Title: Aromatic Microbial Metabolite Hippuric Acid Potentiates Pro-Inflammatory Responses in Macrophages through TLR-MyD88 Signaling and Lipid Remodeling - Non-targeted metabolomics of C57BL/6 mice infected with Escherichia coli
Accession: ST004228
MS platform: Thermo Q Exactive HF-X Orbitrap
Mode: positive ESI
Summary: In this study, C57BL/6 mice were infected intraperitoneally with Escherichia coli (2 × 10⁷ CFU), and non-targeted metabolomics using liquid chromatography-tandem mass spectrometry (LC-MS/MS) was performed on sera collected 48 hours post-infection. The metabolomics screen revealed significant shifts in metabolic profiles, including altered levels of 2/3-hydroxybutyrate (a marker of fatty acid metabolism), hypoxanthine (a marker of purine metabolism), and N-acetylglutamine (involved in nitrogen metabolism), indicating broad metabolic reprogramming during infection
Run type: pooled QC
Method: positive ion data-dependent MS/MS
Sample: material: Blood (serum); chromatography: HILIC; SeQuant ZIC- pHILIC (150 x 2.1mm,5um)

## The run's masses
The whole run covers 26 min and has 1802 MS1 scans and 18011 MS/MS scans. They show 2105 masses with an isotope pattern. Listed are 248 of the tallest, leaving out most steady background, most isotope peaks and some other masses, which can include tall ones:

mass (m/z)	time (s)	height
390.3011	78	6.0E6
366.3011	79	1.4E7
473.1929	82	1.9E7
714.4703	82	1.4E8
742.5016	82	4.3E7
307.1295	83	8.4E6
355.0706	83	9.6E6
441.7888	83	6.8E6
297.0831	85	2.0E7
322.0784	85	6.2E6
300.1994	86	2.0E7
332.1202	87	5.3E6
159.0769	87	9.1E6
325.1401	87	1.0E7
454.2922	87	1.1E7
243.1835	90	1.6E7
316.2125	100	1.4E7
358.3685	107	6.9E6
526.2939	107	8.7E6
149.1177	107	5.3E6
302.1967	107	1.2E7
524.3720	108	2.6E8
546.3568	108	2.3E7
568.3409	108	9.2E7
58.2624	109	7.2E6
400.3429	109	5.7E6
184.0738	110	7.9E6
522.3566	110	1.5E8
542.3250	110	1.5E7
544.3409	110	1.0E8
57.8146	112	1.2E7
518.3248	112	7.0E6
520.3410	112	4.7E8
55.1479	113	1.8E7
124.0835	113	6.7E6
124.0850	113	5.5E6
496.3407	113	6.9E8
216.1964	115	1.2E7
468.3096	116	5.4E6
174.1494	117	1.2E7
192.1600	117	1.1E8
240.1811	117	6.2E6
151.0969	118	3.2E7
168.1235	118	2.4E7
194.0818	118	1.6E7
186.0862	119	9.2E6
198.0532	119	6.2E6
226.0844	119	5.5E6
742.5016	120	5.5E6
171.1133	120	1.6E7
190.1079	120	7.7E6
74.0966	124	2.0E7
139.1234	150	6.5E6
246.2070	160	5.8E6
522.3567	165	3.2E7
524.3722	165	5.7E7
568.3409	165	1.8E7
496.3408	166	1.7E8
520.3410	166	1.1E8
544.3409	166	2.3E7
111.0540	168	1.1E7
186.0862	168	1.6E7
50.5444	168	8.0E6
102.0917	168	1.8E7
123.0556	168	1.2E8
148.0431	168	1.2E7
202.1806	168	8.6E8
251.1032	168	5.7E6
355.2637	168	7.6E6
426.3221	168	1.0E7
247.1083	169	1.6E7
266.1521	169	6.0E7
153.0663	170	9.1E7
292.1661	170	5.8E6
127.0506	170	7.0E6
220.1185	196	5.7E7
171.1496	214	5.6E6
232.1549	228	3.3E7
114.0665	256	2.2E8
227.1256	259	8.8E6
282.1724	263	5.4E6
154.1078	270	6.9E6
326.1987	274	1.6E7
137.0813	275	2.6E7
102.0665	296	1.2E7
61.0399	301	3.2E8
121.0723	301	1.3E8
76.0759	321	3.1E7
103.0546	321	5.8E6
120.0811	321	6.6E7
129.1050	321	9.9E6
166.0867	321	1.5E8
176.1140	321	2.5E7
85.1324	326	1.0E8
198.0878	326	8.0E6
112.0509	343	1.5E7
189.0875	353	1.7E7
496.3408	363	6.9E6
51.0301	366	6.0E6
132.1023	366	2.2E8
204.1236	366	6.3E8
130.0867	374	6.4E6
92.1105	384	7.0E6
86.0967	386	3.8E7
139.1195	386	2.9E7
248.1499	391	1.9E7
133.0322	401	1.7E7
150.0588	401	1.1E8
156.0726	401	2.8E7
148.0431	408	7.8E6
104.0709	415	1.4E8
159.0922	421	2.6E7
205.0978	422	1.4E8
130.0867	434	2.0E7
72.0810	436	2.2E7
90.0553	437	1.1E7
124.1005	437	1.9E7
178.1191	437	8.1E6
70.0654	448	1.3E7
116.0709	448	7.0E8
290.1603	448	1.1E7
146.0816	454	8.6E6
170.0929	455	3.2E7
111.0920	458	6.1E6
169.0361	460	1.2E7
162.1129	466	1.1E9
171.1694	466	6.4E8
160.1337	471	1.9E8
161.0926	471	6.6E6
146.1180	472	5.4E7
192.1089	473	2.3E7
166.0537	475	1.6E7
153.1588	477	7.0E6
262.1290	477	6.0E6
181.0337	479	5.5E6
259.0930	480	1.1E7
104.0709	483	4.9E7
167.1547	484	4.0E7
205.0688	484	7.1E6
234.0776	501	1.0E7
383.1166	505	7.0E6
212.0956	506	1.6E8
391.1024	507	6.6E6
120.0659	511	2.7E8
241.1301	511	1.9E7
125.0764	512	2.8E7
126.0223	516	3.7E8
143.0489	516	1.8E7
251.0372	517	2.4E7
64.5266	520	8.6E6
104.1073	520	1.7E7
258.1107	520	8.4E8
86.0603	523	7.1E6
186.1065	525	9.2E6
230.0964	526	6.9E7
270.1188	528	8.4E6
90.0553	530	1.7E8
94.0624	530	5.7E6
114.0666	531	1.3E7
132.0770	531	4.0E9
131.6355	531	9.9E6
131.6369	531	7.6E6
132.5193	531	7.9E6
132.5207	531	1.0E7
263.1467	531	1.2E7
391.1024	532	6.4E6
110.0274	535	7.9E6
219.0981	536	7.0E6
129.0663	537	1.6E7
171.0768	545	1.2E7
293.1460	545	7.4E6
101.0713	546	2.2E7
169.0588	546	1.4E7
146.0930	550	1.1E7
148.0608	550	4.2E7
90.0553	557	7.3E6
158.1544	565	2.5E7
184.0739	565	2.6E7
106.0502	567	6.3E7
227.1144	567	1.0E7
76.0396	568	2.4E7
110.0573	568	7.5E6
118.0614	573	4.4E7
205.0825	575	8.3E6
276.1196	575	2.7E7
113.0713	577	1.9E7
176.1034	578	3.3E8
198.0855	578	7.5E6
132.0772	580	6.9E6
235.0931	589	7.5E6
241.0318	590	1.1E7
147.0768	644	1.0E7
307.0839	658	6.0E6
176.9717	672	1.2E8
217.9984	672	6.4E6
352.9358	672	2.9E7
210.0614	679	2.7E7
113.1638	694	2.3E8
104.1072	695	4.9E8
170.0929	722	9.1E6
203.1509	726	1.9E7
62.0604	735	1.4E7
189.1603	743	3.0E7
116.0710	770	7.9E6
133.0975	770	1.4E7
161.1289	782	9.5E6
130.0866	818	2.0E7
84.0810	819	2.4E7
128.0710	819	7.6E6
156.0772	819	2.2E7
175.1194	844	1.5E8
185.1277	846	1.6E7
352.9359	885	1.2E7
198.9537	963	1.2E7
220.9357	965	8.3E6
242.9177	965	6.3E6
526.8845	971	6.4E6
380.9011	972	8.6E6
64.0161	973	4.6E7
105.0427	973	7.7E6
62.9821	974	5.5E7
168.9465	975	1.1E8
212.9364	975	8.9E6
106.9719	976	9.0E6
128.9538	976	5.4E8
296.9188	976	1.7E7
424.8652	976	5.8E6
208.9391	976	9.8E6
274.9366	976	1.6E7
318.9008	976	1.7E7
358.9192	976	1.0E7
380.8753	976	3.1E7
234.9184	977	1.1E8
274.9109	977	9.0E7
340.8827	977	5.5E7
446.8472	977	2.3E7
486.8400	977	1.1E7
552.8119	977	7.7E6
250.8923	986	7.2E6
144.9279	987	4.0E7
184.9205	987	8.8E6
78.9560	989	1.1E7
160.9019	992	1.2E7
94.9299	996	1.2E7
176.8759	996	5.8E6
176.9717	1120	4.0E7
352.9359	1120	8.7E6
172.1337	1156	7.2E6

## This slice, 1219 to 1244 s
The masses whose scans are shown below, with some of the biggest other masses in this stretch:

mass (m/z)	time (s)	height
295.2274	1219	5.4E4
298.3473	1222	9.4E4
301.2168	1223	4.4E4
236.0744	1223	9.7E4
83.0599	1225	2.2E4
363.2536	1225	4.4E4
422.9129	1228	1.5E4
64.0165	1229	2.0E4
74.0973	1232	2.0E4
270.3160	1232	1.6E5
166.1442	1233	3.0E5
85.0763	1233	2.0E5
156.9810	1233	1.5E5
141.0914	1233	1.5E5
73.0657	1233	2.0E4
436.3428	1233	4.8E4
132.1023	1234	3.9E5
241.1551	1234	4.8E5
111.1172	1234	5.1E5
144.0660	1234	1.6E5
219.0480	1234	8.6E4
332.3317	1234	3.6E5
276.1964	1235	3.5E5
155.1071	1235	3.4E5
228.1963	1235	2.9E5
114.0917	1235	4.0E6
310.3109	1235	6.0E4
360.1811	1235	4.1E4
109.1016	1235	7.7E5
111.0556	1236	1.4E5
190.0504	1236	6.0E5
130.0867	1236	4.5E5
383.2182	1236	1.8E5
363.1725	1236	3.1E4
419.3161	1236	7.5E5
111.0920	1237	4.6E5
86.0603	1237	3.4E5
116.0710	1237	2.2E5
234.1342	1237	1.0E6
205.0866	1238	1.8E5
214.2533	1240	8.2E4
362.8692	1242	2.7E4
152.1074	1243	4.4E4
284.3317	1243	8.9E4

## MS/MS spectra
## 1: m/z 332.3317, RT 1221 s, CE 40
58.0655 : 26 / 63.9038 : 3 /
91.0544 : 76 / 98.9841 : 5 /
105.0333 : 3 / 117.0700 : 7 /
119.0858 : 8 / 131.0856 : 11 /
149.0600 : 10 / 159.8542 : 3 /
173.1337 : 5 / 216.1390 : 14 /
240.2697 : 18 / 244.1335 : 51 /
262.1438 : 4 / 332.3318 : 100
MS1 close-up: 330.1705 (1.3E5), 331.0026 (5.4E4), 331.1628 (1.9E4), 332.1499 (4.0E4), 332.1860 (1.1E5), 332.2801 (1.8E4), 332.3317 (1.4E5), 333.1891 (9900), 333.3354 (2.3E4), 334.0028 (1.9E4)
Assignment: [M]+ of C23H42N; probably Benzyl-dimethyl-tetradecylammonium, CCCCCCCCCCCCCC[N+](C)(C)Cc1ccccc1 or a near isomer. Likely class: Benzene and substituted derivatives. The spectrum may be mixed.
Possible structures for C23H42N [M]+ (probability): Benzyl-dimethyl-tetradecylammonium, CCCCCCCCCCCCCC[N+](C)(C)Cc1ccccc1 0.47 | other 0.53
Peak assignments: 58.0655 = C3H8N+ | 91.0544 = C7H7+ | 117.0700 = C9H9+ | 119.0858 = C9H11+ | 131.0856 = C10H11+ | 173.1337 = C13H17+ | 240.2697 = C16H34N+ (C7H8 lost) | 332.3318 = C23H42N+ (precursor)

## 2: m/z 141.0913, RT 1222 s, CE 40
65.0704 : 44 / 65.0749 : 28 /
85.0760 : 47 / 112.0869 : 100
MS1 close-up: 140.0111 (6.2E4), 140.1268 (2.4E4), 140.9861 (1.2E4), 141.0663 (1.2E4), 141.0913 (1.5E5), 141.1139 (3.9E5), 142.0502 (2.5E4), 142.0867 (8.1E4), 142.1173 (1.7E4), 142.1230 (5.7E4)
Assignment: Ion formula C8H13O2+; adduct and structure open. The spectrum may be mixed.

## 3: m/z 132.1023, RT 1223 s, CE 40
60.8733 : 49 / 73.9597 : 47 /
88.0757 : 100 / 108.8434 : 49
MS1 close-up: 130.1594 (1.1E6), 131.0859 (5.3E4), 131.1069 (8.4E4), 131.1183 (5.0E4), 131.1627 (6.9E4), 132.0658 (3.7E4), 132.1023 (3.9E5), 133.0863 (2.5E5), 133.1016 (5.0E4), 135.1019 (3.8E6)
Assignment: Ion formula C6H14NO2+; adduct and structure open. Much of the strong signal is not assigned to this ion.

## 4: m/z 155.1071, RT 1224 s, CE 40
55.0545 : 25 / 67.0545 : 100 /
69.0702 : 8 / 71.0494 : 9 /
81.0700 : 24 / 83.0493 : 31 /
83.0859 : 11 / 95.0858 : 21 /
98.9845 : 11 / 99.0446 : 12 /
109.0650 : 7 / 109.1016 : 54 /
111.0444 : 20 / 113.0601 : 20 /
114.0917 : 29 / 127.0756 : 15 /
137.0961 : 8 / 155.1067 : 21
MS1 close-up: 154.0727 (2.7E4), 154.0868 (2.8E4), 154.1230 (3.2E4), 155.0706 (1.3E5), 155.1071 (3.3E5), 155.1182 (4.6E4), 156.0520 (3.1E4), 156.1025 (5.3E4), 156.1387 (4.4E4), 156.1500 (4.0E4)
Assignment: C9H15O2+; most likely C9H14O2 as [M+H]+. No structure assigned.
Peak assignments: 55.0545 = C4H7+ | 67.0545 = C5H7+ (C4H8O2 lost) | 69.0702 = C5H9+ (C4H6O2 lost) | 71.0494 = C4H7O+ (C5H8O lost) | 81.0700 = C6H9+ (C3H6O2 lost) | 83.0493 = C5H7O+ (C4H8O lost) | 83.0859 = C6H11+ (C3H4O2 lost) | 95.0858 = C7H11+ (C2H4O2 lost) | 99.0446 = C5H7O2+ (C4H8 lost) | 109.0650 = C7H9O+ (C2H6O lost) | 109.1016 = C8H13+ (CH2O2 lost) | 111.0444 = C6H7O2+ (C3H8 lost) | 113.0601 = C6H9O2+ (C3H6 lost) | 127.0756 = C7H11O2+ (C2H4 lost) | 137.0961 = C9H13O+ (H2O lost) | 155.1067 = C9H15O2+ (precursor)

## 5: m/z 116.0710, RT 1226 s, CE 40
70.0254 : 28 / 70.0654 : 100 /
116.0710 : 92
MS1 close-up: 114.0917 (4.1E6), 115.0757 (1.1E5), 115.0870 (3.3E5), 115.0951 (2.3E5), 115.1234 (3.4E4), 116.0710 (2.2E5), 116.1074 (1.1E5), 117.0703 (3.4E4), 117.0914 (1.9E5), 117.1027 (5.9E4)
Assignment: Ion formula C5H10NO2+; adduct and structure open. A better scan would help confirm this.
Possible structures for C5H9NO2 [M+H]+ (probability): Proline, O=C(O)C1CCCN1 0.37 | 3-amino-4,4-dimethyloxetan-2-one, CC1(C)OC(=O)C1N 0.08 | Allylglycine, C=CCC(N)C(=O)O 0.05 | other 0.50
Peak assignments: 70.0654 = C4H8N+ (CH2O2 lost) | 116.0710 = C5H10NO2+ (precursor)

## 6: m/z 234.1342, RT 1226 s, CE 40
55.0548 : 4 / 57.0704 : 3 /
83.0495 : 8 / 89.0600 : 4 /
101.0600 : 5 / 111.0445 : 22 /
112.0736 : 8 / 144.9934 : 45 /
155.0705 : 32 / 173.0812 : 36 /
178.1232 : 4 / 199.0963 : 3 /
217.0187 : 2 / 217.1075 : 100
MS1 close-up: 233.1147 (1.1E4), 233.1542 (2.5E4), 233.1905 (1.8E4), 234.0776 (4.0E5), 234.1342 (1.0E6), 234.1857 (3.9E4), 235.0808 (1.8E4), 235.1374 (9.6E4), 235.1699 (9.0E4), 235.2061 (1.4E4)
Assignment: Ion formula C10H20NO5+; adduct and structure open.
Peak assignments: 83.0495 = C5H7O+ | 101.0600 = C5H9O2+ | 111.0445 = C6H7O2+ | 155.0705 = C8H11O3+ | 173.0812 = C8H13O4+ (C2H7NO lost) | 217.1075 = C10H17O5+ (NH3 lost)

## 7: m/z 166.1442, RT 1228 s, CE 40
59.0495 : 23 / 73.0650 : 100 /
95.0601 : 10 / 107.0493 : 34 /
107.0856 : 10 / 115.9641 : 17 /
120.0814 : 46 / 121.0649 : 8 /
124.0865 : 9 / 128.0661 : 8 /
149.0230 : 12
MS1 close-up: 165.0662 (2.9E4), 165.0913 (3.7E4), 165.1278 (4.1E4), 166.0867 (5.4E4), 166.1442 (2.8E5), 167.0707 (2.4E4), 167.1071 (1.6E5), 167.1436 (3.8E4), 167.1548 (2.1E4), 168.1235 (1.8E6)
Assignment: C7H20NO3+; most likely C7H16O3 as [M+NH4]+. No structure assigned.

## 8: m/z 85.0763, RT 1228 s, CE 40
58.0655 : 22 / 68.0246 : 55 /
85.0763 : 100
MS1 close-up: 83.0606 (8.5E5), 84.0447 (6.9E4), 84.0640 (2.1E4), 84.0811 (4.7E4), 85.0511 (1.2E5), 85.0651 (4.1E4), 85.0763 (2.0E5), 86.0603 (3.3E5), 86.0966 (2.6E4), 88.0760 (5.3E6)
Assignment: Ion formula C4H9N2+; adduct and structure open. A better scan would help confirm this.

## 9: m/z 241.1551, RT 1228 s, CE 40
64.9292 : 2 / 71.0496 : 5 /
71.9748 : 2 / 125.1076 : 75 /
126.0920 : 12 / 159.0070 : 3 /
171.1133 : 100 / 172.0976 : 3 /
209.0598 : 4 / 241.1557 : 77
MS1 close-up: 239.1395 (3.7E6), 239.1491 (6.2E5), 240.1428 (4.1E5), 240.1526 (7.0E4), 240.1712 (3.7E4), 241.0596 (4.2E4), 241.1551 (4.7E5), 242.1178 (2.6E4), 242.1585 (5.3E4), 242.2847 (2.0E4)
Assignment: Ion formula C12H21N2O3+; adduct and structure open.
Peak assignments: 71.0496 = C4H7O+ | 125.1076 = C7H13N2+ | 126.0920 = C7H12NO+ | 171.1133 = C8H15N2O2+ (C4H6O lost) | 241.1557 = C12H21N2O3+ (precursor)

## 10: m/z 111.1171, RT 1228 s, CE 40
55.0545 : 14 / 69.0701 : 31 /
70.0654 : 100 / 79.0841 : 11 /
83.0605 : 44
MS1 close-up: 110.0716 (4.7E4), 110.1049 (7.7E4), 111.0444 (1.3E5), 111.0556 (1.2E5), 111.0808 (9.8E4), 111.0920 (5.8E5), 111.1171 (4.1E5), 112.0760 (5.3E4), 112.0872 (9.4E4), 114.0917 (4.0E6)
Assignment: Losses from the precursor: C3H6 to 69.0701. Small ions: 69.0701 C5H9+, 55.0545 C4H7+. The spectrum may be mixed.

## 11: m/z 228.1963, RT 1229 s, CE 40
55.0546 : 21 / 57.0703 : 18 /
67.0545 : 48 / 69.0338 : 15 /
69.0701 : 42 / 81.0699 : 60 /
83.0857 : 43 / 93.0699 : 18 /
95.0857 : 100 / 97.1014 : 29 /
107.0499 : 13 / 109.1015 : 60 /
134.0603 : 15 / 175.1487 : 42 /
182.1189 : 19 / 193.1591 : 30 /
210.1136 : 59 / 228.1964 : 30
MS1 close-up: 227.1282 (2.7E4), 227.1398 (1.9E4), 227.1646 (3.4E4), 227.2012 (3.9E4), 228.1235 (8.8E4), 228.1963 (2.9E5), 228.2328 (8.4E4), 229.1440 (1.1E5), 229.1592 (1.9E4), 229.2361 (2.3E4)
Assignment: Ion formula C13H26NO2+; adduct and structure open.
Peak assignments: 55.0546 = C4H7+ | 57.0703 = C4H9+ | 67.0545 = C5H7+ | 69.0338 = C4H5O+ | 69.0701 = C5H9+ | 81.0699 = C6H9+ | 83.0857 = C6H11+ | 93.0699 = C7H9+ | 95.0857 = C7H11+ | 97.1014 = C7H13+ | 107.0499 = C7H7O+ | 109.1015 = C8H13+ | 175.1487 = C13H19+ (2 H2O + NH3 lost) | 193.1591 = C13H21O+ (H2O + NH3 lost) | 228.1964 = C13H26NO2+ (precursor)

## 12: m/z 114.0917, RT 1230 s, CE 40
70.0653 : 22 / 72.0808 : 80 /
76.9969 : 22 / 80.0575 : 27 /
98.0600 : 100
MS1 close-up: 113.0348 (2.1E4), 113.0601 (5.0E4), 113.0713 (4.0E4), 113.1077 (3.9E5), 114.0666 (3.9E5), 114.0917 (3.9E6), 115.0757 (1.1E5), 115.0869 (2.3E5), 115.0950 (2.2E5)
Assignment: Ion formula C6H12NO+; adduct and structure open.
Peak assignments: 70.0653 = C4H8N+ (C2H4O lost) | 72.0808 = C4H10N+ (C2H2O lost) | 98.0600 = C5H8NO+ (CH4 lost)

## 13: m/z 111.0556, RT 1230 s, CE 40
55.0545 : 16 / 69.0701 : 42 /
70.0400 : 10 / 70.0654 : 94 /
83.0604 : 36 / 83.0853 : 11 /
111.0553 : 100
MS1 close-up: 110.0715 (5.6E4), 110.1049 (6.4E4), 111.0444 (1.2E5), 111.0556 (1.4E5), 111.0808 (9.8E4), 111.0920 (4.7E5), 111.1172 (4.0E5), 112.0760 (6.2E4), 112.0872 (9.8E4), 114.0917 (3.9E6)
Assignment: C5H7N2O+; most likely C5H6N2O as [M+H]+. No structure assigned. The spectrum may be mixed.

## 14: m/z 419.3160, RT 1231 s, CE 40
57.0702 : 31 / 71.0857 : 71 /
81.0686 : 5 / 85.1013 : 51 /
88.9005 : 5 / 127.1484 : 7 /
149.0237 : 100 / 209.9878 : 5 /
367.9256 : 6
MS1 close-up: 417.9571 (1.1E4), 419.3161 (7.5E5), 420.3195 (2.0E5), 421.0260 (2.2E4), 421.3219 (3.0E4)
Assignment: C26H43O4+; most likely C26H42O4 as [M+H]+. No structure assigned.
Peak assignments: 57.0702 = C4H9+ | 71.0857 = C5H11+ | 85.1013 = C6H13+ | 127.1484 = C9H19+ | 149.0237 = C8H5O3+

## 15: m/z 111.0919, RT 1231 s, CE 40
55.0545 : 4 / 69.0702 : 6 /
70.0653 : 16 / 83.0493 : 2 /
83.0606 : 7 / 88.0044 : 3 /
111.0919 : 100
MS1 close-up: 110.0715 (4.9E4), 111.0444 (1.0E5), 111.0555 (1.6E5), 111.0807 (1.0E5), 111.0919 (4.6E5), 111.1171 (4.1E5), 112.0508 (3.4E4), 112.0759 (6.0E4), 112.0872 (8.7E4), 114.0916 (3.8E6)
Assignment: Ion formula C6H11N2+; adduct and structure open.
Peak assignments: 55.0545 = C4H7+ (C2H4N2 lost) | 69.0702 = C5H9+ (CH2N2 lost) | 70.0653 = C4H8N+ (C2H3N lost) | 83.0606 = C4H7N2+ (C2H4 lost) | 111.0919 = C6H11N2+ (precursor)

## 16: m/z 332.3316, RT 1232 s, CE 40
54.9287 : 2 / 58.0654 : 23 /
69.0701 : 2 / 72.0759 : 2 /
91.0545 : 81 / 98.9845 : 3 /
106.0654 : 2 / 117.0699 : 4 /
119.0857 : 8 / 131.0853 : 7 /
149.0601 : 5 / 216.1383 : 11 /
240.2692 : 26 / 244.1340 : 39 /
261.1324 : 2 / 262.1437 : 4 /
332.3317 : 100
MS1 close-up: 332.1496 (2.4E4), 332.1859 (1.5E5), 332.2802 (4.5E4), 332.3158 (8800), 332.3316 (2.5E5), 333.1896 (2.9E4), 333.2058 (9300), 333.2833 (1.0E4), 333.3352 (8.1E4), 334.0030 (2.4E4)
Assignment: [M]+ of C23H42N; probably Benzyl-dimethyl-tetradecylammonium, CCCCCCCCCCCCCC[N+](C)(C)Cc1ccccc1 or a near isomer.
Peak assignments: 58.0654 = C3H8N+ | 91.0545 = C7H7+ | 117.0699 = C9H9+ | 119.0857 = C9H11+ | 131.0853 = C10H11+ | 240.2692 = C16H34N+ (C7H8 lost) | 332.3317 = C23H42N+ (precursor)

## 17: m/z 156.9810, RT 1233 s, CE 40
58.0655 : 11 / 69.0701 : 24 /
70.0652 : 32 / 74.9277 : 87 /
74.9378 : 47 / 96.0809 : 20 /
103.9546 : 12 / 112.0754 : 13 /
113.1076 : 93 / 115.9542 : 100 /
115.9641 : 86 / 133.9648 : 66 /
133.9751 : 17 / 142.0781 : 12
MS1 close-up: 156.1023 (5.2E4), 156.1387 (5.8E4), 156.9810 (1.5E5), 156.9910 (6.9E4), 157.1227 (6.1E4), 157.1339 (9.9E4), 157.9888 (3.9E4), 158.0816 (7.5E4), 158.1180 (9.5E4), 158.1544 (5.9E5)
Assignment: Unknown. The spectrum may be mixed.

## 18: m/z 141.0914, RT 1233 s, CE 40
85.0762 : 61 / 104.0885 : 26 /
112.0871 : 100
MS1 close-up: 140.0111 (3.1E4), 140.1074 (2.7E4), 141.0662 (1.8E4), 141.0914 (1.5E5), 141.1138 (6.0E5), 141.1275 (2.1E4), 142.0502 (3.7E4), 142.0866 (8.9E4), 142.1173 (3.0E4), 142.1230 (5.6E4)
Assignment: Ion formula C8H13O2+; adduct and structure open. The spectrum may be mixed.

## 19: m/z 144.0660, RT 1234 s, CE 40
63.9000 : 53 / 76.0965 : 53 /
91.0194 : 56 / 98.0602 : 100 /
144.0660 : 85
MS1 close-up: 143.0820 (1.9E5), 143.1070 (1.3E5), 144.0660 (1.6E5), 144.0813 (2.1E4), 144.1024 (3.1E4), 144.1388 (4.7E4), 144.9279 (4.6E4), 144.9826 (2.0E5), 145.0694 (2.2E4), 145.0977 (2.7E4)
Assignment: Ion formula C6H10NO3+; adduct and structure open.

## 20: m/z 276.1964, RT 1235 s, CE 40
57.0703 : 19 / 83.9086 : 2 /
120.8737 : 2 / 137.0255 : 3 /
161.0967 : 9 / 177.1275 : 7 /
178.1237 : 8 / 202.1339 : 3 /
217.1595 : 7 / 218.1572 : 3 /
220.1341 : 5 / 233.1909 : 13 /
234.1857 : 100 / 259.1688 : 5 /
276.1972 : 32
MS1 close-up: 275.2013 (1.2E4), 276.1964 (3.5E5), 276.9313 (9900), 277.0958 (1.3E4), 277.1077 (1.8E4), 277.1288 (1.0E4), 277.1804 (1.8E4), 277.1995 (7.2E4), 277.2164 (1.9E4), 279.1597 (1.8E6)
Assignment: Ion formula C17H26NO2+; adduct and structure open.
Possible structures for C17H25NO2 [M+H]+ (probability): CC(C)(C)c1cc(C2CC(=O)N2)cc(C(C)(C)C)c1O (in silico) 0.10 | 3-(3,5-ditert-butyl-2-hydroxyphenyl)prop-2-enamide, CC(C)(C)c1cc(C=CC(N)=O)c(O)c(C(C)(C)C)c1 0.03 | other 0.87
Peak assignments: 57.0703 = C4H9+ | 161.0967 = C11H13O+ | 177.1275 = C12H17O+ (C5H9NO lost) | 178.1237 = C11H16NO+ (C6H10O lost) | 217.1595 = C15H21O+ (C2H5NO lost) | 220.1341 = C13H18NO2+ (C4H8 lost) | 233.1909 = C16H25O+ (HNCO lost) | 234.1857 = C15H24NO+ (C2H2O lost) | 276.1972 = C17H26NO2+ (precursor)

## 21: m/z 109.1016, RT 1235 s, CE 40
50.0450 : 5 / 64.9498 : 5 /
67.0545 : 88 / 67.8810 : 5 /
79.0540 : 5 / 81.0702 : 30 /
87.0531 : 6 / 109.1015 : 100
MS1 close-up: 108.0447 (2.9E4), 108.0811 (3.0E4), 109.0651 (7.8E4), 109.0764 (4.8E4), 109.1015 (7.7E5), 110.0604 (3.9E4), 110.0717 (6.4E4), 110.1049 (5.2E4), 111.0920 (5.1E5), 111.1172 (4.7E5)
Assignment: Ion formula C8H13+; adduct and structure open.
Peak assignments: 67.0545 = C5H7+ (C3H6 lost) | 79.0540 = C6H7+ (C2H6 lost) | 81.0702 = C6H9+ (C2H4 lost) | 109.1015 = C8H13+ (precursor)

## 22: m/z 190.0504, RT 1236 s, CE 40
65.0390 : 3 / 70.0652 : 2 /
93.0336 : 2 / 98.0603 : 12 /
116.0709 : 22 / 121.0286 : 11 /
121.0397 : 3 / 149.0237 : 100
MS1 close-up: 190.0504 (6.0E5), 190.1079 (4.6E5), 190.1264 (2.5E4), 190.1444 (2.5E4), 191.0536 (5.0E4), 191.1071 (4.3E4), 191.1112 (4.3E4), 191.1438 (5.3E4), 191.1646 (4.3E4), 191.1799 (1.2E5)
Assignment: Best ion formula, uncertain: C10H8NO3+.
Peak assignments: 121.0286 = C7H5O2+ (C3H3NO lost) | 149.0237 = C8H5O3+ (C2H3N lost)

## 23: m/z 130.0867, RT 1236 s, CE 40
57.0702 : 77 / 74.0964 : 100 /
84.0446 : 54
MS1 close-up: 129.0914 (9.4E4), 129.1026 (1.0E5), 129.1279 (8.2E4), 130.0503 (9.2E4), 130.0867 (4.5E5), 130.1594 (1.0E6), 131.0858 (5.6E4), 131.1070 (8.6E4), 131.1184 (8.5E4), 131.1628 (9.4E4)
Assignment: C6H12NO2+; most likely C6H11NO2 as [M+H]+. No structure assigned.
Possible structures for C6H11NO2 [M+H]+ (probability): Pipecolic acid, O=C(O)C1CCCCN1 0.38 | N-(2-methylpropyl)-2-oxoacetamide, CC(C)CNC(=O)C=O 0.04 | other 0.58
Peak assignments: 57.0702 = C4H9+ (C2H3NO2 lost) | 74.0964 = C4H12N+ (C2O2 lost) | 84.0446 = C4H6NO+ (C2H6O lost)

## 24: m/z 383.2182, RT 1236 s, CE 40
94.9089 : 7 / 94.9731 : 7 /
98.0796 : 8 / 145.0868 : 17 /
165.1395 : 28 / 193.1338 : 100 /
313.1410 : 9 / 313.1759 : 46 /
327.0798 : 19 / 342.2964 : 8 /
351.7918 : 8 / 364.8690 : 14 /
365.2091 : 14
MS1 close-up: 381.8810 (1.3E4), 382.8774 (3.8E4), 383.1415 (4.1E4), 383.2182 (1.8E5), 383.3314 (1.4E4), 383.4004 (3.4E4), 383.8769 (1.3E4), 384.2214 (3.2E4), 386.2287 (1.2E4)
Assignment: Formula only (level 4): C19H30N2O6, [M+H]+.
Peak assignments: 145.0868 = C7H13O3+ | 165.1395 = C10H17N2+ | 193.1338 = C11H17N2O+ | 313.1410 = C14H21N2O6+ (C5H10 lost) | 313.1759 = C15H25N2O5+ (C4H6O lost) | 365.2091 = C19H29N2O5+ (H2O lost)

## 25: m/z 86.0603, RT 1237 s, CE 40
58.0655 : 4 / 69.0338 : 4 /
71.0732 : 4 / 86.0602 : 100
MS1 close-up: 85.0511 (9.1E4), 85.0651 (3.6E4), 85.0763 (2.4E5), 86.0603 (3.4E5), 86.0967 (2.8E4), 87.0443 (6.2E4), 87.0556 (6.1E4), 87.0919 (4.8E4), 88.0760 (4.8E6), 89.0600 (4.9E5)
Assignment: Ion formula C4H8NO+; adduct and structure open. Possibly formed in the source.
Peak assignments: 58.0655 = C3H8N+ (CO lost) | 69.0338 = C4H5O+ (NH3 lost) | 86.0602 = C4H8NO+ (precursor)

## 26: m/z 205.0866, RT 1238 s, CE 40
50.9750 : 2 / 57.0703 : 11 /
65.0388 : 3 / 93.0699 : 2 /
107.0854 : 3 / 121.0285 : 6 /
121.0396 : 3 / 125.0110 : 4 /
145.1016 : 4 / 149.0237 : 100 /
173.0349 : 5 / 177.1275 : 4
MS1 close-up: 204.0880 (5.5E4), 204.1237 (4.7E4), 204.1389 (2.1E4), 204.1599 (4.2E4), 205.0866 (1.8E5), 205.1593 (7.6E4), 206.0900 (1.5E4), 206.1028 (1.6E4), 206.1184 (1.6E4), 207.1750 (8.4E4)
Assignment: [M+H-H2O]+ of C12H14O4; probably Monobutyl phthalate, CCCCOC(=O)c1ccccc1C(=O)O or a near isomer.
Possible structures for C12H14O4 [M+H-H2O]+ (probability): Monobutyl phthalate, CCCCOC(=O)c1ccccc1C(=O)O 0.40 | other 0.60
Peak assignments: 57.0703 = C4H9+ | 121.0285 = C7H5O2+ (C5H8O lost) | 149.0237 = C8H5O3+ (C4H8 lost)

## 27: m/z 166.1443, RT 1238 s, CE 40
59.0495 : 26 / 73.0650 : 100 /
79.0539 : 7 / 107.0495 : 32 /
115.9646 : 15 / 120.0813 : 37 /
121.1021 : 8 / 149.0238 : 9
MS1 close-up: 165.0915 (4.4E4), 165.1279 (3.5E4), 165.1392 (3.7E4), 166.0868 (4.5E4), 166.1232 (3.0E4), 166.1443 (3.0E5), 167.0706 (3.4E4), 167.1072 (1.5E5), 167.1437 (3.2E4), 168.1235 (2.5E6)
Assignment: C7H20NO3+; most likely C7H16O3 as [M+NH4]+. No structure assigned. Likely class: Organooxygen compounds.
Possible structures for C7H16O3 [M+NH4]+ (probability): 1-(1-methoxypropan-2-yloxy)propan-2-ol, COCC(C)OCC(C)O 0.13 | 1-(2-methoxypropoxy)propan-2-ol, COC(C)COCC(C)O 0.04 | 2-(1-methoxypropan-2-yloxy)propan-1-ol, COCC(C)OC(C)CO 0.04 | 1-ethoxy-2-(2-methoxyethoxy)ethane, CCOCCOCCOC 0.03 | other 0.76
Peak assignments: 59.0495 = C3H7O+ | 73.0650 = C4H9O+ | 79.0539 = C6H7+

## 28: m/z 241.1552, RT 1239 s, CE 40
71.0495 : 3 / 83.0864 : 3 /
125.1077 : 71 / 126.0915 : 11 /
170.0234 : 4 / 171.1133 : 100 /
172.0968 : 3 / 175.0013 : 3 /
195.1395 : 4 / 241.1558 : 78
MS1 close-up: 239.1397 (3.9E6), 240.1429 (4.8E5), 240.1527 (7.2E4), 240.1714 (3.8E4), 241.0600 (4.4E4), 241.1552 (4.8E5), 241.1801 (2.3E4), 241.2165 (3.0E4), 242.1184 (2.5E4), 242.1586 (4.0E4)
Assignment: Ion formula C12H21N2O3+; adduct and structure open. Likely class: Carboxylic acids and derivatives.
Peak assignments: 125.1077 = C7H13N2+ | 126.0915 = C7H12NO+ | 171.1133 = C8H15N2O2+ (C4H6O lost) | 241.1558 = C12H21N2O3+ (precursor)

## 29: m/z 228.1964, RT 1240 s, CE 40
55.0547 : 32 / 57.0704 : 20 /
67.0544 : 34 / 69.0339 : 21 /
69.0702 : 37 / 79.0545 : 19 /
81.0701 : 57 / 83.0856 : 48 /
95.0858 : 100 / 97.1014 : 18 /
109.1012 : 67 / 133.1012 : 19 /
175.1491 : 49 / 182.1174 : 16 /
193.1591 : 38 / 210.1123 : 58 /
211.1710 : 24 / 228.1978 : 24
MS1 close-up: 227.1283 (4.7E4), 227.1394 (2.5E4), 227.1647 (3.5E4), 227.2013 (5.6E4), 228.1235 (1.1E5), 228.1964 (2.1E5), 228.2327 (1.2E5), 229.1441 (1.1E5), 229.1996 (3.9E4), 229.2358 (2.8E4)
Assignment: Ion formula C13H26NO2+; adduct and structure open.
Peak assignments: 55.0547 = C4H7+ | 57.0704 = C4H9+ | 67.0544 = C5H7+ | 69.0339 = C4H5O+ | 69.0702 = C5H9+ | 79.0545 = C6H7+ | 81.0701 = C6H9+ | 83.0856 = C6H11+ | 95.0858 = C7H11+ | 97.1014 = C7H13+ | 109.1012 = C8H13+ | 133.1012 = C10H13+ | 175.1491 = C13H19+ (2 H2O + NH3 lost) | 193.1591 = C13H21O+ (H2O + NH3 lost) | 228.1978 = C13H26NO2+ (precursor)

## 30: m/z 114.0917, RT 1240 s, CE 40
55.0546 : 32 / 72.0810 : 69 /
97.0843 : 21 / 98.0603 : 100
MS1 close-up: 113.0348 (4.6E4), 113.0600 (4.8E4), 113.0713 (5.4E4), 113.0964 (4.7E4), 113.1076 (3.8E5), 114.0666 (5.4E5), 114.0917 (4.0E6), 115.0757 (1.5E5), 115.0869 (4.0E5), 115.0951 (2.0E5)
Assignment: Ion formula C6H12NO+; adduct and structure open.
Peak assignments: 55.0546 = C4H7+ (C2H5NO lost) | 72.0810 = C4H10N+ (C2H2O lost) | 98.0603 = C5H8NO+ (CH4 lost)

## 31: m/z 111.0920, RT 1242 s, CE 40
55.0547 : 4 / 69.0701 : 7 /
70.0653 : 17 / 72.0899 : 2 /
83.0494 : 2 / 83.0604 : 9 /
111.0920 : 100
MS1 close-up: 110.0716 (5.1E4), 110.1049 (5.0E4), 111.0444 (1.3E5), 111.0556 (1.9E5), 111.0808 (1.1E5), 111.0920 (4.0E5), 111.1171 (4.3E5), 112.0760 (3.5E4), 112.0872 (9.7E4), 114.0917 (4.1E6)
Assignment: Ion formula C6H11N2+; adduct and structure open.
Peak assignments: 55.0547 = C4H7+ (C2H4N2 lost) | 69.0701 = C5H9+ (CH2N2 lost) | 70.0653 = C4H8N+ (C2H3N lost) | 83.0604 = C4H7N2+ (C2H4 lost) | 111.0920 = C6H11N2+ (precursor)

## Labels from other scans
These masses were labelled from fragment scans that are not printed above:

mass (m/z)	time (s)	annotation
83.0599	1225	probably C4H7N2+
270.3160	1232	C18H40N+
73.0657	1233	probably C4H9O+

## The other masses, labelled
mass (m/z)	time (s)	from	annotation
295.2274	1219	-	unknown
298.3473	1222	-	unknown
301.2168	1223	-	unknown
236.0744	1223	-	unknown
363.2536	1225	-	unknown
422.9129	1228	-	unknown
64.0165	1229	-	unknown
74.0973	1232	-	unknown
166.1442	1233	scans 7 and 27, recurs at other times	probably C7H16O3 [M+NH4]+ (perhaps background, or a peak's tail)
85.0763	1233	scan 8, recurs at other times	probably C4H9N2+ (perhaps background, or a peak's tail)
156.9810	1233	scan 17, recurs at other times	unknown (perhaps background, or a peak's tail)
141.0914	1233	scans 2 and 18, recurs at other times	probably C8H13O2+ (the spectrum may be mixed) (perhaps background, or a peak's tail)
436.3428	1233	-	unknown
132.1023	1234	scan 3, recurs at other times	probably C6H14NO2+ (the spectrum may be mixed) (perhaps background, or a peak's tail)
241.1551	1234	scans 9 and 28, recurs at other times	C12H21N2O3+ (perhaps background, or a peak's tail)
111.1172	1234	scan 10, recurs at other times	unknown (perhaps background, or a peak's tail)
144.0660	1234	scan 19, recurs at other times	probably C6H10NO3+ (perhaps background, or a peak's tail)
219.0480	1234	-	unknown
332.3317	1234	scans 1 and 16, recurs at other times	likely Benzyl-dimethyl-tetradecylammonium or an isomer, C23H42N [M]+ (the spectrum may be mixed), usually a lab contaminant (perhaps background, or a peak's tail)
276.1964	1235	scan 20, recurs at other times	C17H26NO2+ (perhaps background, or a peak's tail)
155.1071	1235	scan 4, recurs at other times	probably C9H14O2 [M+H]+ (perhaps background, or a peak's tail)
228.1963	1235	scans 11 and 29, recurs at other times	C13H26NO2+ (perhaps background, or a peak's tail)
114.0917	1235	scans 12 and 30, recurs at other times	C6H12NO+ (perhaps background, or a peak's tail)
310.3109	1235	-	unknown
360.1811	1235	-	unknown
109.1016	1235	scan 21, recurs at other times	C8H13+ (perhaps background, or a peak's tail)
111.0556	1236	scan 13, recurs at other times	probably C5H6N2O [M+H]+ (the spectrum may be mixed) (perhaps background, or a peak's tail)
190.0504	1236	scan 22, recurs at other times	tentatively C10H8NO3+ (perhaps background, or a peak's tail)
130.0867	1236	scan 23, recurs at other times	probably C6H11NO2 [M+H]+ (perhaps background, or a peak's tail)
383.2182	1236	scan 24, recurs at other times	probably C19H30N2O6 [M+H]+ (perhaps background, or a peak's tail)
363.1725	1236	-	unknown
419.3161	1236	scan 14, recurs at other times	probably C26H42O4 [M+H]+ (perhaps background, or a peak's tail)
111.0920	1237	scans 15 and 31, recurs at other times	C6H11N2+ (perhaps background, or a peak's tail)
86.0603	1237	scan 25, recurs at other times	C4H8NO+ (perhaps background, or a peak's tail)
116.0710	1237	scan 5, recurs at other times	probably C5H10NO2+ (perhaps background, or a peak's tail)
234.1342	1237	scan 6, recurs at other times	C10H20NO5+ (perhaps background, or a peak's tail)
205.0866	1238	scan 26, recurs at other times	likely Monobutyl phthalate or an isomer, C12H14O4 [M+H-H2O]+, usually a lab contaminant (perhaps background, or a peak's tail)
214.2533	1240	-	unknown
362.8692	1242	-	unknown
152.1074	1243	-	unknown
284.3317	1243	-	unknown